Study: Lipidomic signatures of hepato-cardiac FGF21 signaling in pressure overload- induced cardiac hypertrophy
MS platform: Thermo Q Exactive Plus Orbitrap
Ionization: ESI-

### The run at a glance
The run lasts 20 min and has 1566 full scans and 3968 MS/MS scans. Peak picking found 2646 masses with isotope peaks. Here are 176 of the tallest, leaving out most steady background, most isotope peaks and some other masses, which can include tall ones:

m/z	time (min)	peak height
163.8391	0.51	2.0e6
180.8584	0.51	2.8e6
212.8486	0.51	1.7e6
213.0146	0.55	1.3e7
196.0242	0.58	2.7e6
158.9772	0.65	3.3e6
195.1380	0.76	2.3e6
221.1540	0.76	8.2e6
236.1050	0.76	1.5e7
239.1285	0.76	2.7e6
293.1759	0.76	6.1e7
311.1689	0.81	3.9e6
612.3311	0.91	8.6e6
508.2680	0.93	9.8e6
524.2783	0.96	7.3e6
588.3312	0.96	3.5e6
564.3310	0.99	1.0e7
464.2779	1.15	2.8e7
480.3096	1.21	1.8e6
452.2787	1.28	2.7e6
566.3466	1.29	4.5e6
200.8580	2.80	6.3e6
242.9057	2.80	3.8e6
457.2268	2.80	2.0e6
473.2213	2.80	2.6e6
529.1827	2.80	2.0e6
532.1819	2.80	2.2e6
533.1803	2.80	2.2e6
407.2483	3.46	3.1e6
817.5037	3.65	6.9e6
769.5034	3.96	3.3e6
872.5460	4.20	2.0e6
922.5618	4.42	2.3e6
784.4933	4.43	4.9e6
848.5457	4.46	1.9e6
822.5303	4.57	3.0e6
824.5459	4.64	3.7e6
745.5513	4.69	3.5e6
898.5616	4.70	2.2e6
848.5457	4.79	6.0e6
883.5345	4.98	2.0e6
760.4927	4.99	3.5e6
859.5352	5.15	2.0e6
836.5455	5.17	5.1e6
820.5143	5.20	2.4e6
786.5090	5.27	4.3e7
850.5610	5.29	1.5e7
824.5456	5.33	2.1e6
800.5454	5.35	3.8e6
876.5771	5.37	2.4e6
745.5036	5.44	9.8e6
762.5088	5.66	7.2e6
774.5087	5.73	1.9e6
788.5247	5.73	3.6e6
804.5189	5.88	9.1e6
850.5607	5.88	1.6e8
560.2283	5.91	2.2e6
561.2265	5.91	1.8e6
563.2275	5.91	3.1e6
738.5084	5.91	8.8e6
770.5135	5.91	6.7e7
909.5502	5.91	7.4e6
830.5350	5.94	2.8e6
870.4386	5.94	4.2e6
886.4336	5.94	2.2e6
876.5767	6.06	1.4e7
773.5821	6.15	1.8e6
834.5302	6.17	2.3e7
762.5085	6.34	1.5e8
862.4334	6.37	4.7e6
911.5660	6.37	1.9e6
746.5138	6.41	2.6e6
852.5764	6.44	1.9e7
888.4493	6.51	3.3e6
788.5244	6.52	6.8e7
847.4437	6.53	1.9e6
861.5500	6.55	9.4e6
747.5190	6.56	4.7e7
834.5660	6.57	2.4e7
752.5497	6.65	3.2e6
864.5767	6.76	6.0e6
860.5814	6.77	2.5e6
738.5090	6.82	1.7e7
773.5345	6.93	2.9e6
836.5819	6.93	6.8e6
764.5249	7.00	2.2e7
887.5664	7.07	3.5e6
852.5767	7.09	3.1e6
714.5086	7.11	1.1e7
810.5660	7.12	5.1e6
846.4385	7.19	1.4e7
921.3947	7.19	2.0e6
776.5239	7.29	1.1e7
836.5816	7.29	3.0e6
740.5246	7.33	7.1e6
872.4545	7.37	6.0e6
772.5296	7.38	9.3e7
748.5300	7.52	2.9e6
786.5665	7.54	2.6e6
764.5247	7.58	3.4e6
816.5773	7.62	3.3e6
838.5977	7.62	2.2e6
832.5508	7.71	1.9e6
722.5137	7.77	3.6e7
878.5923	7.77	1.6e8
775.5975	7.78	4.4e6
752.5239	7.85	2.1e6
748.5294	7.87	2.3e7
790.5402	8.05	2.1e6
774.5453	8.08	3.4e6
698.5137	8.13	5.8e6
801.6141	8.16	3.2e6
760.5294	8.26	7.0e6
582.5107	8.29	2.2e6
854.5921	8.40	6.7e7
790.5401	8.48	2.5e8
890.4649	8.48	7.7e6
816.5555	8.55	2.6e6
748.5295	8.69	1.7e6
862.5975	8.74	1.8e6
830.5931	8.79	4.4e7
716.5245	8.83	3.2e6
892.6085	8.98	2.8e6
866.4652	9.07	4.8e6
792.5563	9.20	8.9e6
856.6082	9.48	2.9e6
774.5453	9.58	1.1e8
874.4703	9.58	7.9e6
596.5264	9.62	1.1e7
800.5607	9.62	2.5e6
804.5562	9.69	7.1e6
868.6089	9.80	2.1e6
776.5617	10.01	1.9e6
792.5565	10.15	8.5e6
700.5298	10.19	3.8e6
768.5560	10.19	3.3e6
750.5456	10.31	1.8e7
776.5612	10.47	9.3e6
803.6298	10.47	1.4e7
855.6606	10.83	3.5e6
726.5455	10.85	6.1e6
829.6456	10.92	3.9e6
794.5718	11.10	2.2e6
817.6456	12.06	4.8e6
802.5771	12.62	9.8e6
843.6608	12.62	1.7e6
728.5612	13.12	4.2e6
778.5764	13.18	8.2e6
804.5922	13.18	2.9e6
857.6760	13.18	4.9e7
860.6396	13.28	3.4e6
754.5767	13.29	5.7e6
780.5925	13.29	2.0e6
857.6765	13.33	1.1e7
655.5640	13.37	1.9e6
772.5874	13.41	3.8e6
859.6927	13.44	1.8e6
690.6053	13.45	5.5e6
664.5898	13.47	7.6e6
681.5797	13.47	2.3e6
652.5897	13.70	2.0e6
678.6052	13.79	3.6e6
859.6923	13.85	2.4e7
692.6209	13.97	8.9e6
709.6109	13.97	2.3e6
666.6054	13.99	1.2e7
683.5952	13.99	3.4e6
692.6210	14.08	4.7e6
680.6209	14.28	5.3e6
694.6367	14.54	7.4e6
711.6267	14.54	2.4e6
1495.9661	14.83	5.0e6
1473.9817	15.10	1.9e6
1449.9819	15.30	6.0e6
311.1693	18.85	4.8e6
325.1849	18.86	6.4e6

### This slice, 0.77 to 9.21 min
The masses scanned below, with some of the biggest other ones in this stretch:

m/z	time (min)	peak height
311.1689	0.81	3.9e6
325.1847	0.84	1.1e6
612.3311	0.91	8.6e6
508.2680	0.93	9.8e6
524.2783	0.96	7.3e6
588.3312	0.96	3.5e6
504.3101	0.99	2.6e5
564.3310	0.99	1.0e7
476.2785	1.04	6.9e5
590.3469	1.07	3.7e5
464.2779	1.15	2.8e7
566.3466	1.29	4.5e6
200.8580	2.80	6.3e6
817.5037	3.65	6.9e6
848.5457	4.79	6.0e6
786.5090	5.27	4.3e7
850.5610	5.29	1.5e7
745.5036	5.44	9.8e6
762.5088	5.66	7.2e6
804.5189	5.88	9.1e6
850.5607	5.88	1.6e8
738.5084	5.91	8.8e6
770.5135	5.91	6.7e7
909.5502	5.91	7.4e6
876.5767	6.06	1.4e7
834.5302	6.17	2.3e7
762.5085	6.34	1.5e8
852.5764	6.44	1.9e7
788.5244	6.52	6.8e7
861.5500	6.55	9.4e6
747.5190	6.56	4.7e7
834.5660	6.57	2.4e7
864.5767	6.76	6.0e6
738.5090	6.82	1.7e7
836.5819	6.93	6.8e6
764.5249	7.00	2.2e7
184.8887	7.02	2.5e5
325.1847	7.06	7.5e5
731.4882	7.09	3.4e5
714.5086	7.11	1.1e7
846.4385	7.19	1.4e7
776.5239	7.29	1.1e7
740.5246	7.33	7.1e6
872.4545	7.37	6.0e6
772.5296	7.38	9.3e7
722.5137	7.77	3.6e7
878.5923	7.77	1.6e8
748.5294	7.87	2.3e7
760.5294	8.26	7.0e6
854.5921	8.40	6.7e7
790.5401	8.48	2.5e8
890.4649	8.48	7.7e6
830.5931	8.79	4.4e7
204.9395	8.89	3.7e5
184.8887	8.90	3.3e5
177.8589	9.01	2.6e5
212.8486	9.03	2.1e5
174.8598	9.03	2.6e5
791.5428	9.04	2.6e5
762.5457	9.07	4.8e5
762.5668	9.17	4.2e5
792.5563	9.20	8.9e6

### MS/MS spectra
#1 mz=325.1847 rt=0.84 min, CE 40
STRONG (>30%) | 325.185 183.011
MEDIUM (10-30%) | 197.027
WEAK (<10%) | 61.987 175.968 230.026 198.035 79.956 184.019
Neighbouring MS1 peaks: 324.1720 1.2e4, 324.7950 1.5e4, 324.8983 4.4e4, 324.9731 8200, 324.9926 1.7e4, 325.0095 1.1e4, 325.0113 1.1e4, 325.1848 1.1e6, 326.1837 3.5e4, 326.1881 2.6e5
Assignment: Ion formula C18H29O3S-; adduct and structure open. (p = 1.00) Class: Benzene and substituted derivatives.

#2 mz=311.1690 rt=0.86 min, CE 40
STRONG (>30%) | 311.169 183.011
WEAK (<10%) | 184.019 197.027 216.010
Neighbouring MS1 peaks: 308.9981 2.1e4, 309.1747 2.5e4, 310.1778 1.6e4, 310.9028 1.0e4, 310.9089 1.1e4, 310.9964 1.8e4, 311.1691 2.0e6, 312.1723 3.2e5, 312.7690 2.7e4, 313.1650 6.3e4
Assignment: C17H27O3S-; most likely C17H28O3S as [M-H]-. No structure assigned. (p = 0.99). Class: Benzene and substituted derivatives.
Chance of each structure for C17H28O3S [M-H]-: 4-undecan-3-ylbenzenesulfonic acid, CCCCCCCCC(CC)c1ccc(S(=O)(=O)O)cc1 (0.13); 4-undecan-6-ylbenzenesulfonic acid, CCCCCC(CCCCC)c1ccc(S(=O)(=O)O)cc1 (0.11); C11-LAS, CCCCCCC(CCCC)c1ccc(S(=O)(=O)O)cc1 (0.07); 4-undecan-2-ylbenzenesulfonic acid, CCCCCCCCCC(C)c1ccc(S(=O)(=O)O)cc1 (0.07); none of these (0.62)

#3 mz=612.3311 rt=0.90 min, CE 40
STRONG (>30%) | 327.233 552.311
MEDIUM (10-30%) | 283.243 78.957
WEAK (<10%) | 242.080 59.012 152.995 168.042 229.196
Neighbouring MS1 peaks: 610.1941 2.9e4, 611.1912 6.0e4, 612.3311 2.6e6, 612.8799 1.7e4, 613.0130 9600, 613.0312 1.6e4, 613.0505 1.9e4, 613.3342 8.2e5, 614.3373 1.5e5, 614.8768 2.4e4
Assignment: Level 3: LPC 22:6 | C30H50NO7P | [M+HCOO]-. Double-bond position and branching are not determined.

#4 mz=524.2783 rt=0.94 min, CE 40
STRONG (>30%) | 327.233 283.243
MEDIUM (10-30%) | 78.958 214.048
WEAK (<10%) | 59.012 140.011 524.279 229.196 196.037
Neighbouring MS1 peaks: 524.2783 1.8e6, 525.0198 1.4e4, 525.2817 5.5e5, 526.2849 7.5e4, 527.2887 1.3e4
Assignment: Fragments are those of a lysophosphatidylethanolamine. Mass fits LPE 22:6, C27H44NO7P, as [M-H]-.

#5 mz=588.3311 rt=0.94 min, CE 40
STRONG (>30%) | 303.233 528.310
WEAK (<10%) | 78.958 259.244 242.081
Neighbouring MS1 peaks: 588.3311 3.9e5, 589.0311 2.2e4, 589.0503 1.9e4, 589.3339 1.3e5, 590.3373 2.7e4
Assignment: Fragments are those of a lysophosphatidylcholine. Mass fits LPC 20:4, C28H50NO7P, as [M+HCOO]-. The chain is known only by its carbons and double bonds.

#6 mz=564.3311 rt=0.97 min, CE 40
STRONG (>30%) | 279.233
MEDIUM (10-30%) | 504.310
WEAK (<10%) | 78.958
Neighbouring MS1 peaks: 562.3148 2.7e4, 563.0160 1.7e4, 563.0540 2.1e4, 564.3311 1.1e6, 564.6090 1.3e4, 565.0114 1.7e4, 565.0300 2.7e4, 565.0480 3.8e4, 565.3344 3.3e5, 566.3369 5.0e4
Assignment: [M+HCOO]- of LPC 18:2, C26H50NO7P (rule-based lipid annotation).

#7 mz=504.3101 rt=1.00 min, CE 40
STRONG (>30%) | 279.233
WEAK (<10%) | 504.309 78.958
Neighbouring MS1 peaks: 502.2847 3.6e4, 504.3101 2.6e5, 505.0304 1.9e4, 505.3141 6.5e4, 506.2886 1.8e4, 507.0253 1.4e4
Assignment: Elutes with scan 6, which has this ion among its fragments, so it may be a piece formed before the scan. From this scan alone: C25H47NO7P-; most likely C25H48NO7P as [M-H]-. No structure assigned. (p = 0.99). Class: Glycerophospholipids.
Chance of each structure for C25H48NO7P [M-H]-: CCCCCC=CCC=CCCCCCCCC(=O)OCC(O)COP(=O)(O)OCCN(C)C (in silico) (0.13); CCCCCC=CCC=CCCCCCCCC(=O)OC(CO)COP(=O)(O)OCCN(C)C (0.13); none of these (0.74)

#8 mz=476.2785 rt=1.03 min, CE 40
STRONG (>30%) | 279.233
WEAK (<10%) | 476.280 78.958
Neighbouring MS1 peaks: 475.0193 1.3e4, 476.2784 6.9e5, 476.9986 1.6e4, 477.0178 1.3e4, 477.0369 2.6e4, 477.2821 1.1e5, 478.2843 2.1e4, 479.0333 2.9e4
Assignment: [M-H]- of LPE 18:2, C23H44NO7P (rule-based lipid annotation).

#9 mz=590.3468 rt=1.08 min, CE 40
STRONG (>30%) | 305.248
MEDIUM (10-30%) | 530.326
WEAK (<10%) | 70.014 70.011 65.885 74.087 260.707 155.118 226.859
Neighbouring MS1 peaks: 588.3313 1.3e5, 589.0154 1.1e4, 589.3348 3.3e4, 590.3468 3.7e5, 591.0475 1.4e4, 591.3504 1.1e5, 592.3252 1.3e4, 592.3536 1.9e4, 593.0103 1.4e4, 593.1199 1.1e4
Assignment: Fragments are those of a lysophosphatidylcholine. Mass fits LPC 20:3, C28H52NO7P, as [M+HCOO]-. Double-bond position and branching are not determined.

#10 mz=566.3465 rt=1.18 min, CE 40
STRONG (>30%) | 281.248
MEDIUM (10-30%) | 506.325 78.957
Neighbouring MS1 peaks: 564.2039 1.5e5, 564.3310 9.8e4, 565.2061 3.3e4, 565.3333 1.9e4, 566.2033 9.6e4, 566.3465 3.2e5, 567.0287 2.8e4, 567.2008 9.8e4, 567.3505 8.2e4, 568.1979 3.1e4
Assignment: Fragments are those of a lysophosphatidylcholine. Mass fits LPC 18:1, C26H52NO7P, as [M+HCOO]-. Double-bond position and branching are not determined.

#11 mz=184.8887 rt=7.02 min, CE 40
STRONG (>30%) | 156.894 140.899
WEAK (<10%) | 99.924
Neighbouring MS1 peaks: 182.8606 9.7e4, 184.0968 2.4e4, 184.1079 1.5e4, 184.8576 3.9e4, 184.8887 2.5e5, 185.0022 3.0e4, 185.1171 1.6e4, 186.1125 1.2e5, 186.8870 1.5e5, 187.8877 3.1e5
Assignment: Reads as inorganic or metal-containing ion. (p = 0.80)

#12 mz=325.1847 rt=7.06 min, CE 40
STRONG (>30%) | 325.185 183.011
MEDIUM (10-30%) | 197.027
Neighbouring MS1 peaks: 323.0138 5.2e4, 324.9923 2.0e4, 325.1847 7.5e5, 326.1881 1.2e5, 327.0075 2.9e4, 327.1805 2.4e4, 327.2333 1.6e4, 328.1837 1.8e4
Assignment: Tentatively 4-dodecan-6-ylbenzenesulfonic acid, CCCCCCC(CCCCC)c1ccc(S(=O)(=O)O)cc1 or a related isomer (C18H30O3S, [M-H]-). (p = 0.52) Class: Benzene and substituted derivatives.

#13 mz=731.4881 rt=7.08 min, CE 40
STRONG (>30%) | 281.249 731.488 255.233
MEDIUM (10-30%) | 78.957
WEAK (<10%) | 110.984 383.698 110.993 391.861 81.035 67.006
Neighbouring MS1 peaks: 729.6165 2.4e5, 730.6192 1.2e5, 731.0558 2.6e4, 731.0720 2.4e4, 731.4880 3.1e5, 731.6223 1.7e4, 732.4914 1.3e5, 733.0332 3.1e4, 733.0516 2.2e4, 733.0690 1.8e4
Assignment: Tentative composition C39H72O10P-.

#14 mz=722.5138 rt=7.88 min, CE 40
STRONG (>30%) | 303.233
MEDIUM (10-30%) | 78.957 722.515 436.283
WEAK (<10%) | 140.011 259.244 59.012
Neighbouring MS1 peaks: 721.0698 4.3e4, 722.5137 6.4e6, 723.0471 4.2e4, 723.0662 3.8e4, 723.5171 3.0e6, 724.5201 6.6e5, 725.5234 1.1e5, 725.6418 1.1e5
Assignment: C41H73NO7P-; most likely C41H74NO7P as [M-H]-. No structure assigned. (p = 1.00) Class: Glycerophospholipids.

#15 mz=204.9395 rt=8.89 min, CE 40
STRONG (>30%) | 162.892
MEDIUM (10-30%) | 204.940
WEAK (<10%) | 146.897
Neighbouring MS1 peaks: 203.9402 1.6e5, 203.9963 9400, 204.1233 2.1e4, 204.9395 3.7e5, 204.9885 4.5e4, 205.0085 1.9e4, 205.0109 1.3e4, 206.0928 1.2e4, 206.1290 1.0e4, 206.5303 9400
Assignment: Reads as inorganic or metal-containing ion. (p = 0.80)

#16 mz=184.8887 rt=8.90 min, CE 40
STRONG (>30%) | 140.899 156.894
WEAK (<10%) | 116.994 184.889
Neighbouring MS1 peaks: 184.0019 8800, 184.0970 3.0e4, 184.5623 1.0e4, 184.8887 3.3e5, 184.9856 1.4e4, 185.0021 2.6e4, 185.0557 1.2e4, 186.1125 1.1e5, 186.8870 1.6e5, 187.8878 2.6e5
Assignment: Reads as inorganic or metal-containing ion. (p = 0.80)

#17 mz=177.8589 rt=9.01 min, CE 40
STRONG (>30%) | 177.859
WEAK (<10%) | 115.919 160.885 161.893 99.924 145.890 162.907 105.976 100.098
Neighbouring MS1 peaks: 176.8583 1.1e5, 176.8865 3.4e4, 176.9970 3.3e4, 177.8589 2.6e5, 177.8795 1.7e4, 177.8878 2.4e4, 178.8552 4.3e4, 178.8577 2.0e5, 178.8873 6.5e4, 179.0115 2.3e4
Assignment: Reads as inorganic or metal-containing ion. (p = 0.80)

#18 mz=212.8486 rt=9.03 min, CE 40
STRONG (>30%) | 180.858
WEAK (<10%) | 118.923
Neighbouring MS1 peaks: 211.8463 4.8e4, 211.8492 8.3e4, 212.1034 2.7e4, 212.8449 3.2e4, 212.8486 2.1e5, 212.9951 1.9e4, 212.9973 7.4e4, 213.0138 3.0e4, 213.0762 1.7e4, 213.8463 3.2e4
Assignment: Reads as inorganic or metal-containing ion. (p = 0.80)

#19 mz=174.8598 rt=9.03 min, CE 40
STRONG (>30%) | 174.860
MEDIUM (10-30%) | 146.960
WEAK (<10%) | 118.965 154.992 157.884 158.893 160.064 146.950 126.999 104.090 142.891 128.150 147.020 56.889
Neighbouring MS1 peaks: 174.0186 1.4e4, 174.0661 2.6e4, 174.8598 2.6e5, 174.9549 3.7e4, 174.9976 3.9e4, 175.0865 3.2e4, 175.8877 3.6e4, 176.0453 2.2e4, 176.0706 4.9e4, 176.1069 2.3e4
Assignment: Reads as inorganic or metal-containing ion. (p = 0.80)

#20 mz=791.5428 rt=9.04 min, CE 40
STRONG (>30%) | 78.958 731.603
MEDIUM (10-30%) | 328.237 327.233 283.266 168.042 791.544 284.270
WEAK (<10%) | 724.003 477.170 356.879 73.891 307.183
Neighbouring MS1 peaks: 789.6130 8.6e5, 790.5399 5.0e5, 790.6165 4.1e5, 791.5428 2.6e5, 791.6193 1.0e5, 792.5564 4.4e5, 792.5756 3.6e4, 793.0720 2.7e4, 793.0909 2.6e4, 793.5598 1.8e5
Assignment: Ion formula C45H77NO8P-; adduct and structure open. What was isolated is the M+1 isotope of that ion.

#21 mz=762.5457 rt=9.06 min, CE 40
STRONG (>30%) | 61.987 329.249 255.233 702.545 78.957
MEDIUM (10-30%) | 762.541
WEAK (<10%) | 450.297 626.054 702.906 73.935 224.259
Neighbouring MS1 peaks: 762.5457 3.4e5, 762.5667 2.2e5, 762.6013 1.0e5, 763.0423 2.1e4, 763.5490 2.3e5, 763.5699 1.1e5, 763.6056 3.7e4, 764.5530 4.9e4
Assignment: Tentative composition C44H77NO7P-. (p = 0.74) The spectrum may be mixed.

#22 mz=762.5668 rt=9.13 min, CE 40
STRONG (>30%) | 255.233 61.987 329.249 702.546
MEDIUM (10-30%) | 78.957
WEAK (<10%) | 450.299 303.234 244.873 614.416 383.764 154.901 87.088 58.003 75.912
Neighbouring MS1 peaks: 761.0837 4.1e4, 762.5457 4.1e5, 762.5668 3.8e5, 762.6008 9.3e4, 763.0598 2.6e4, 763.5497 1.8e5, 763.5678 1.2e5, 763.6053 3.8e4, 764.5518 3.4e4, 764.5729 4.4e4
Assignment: Mass differences fit C2H4O2 to 702.546. Tentative composition C41H81NO9P-. (p = 0.75) Class: Glycerophospholipids. The spectrum may be mixed.

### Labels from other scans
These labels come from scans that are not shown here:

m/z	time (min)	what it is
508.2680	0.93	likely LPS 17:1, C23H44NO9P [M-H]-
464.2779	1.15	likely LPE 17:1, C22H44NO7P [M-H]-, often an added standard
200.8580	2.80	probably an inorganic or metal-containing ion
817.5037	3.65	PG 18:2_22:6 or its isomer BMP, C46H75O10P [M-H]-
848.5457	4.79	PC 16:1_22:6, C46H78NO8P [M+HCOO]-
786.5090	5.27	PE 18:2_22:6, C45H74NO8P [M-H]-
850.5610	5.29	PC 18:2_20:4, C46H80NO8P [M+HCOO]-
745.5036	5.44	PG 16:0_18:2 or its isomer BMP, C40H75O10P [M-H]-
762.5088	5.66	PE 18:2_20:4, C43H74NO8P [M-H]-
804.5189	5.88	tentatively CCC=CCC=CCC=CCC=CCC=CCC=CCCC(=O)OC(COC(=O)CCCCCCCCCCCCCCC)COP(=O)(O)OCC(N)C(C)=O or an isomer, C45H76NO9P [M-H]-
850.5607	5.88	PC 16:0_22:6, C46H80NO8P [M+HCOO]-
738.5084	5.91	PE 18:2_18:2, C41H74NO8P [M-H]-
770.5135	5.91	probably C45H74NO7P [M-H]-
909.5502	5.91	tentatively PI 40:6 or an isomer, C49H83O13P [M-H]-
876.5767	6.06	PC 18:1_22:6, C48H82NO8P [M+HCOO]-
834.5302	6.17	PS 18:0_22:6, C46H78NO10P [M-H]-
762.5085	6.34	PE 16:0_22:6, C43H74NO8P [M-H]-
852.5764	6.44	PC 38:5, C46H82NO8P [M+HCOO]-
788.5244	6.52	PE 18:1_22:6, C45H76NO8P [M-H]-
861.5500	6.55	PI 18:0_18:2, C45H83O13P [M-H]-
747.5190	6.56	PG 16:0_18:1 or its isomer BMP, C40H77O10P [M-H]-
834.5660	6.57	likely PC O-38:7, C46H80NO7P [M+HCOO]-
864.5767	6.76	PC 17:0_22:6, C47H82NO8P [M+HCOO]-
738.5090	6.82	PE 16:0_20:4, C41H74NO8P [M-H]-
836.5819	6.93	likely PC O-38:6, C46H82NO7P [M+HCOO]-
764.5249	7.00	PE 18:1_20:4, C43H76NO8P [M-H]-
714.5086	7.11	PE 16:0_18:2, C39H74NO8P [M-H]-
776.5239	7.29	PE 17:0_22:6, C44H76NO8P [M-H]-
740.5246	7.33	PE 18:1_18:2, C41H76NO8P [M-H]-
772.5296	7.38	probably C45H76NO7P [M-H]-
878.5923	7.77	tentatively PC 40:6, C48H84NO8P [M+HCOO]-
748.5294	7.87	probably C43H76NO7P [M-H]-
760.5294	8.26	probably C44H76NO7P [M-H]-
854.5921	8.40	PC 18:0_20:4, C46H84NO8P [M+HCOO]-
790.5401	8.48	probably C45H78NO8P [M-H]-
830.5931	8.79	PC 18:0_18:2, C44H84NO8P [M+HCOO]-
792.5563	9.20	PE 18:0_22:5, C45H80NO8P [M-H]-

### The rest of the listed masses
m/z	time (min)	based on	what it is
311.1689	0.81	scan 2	probably C17H28O3S [M-H]-
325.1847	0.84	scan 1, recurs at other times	C18H29O3S- (perhaps background, or a peak's tail)
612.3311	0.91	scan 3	LPC 22:6, C30H50NO7P [M+HCOO]-
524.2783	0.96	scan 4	LPE 22:6, C27H44NO7P [M-H]-
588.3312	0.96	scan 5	LPC 20:4, C28H50NO7P [M+HCOO]-
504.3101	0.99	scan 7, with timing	C25H47NO7P-, probably an in-source fragment of the molecule that gives 564.3310 (LPC 18:2)
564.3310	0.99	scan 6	LPC 18:2, C26H50NO7P [M+HCOO]-
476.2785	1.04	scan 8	LPE 18:2, C23H44NO7P [M-H]-
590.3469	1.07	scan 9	LPC 20:3, C28H52NO7P [M+HCOO]-
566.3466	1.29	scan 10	LPC 18:1, C26H52NO7P [M+HCOO]-
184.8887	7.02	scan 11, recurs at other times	probably an inorganic or metal-containing ion (perhaps background, or a peak's tail)
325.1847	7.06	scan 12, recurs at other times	tentatively 4-dodecan-6-ylbenzenesulfonic acid or an isomer, C18H30O3S [M-H]-, usually a lab contaminant (perhaps background, or a peak's tail)
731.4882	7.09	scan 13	tentatively C39H72O10P-
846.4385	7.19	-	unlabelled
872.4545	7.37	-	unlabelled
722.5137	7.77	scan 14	probably C41H74NO7P [M-H]-
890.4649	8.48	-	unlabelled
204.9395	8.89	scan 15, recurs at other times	probably an inorganic or metal-containing ion (perhaps background, or a peak's tail)
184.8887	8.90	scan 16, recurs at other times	probably an inorganic or metal-containing ion (perhaps background, or a peak's tail)
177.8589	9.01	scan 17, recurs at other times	probably an inorganic or metal-containing ion (perhaps background, or a peak's tail)
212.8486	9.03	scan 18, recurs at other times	probably an inorganic or metal-containing ion (perhaps background, or a peak's tail)
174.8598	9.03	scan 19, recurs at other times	probably an inorganic or metal-containing ion (perhaps background, or a peak's tail)
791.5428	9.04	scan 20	perhaps an isotope peak of C45H77NO8P-
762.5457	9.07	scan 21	tentatively C44H77NO7P- (the spectrum may be mixed)
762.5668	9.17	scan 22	tentatively C41H81NO9P- (the spectrum may be mixed)

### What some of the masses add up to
- At 0.99 min, 2 masses probably come from one molecule, LPC 18:2 (C26H50NO7P): 564.3310 [M+HCOO]- and 504.3101 fragment.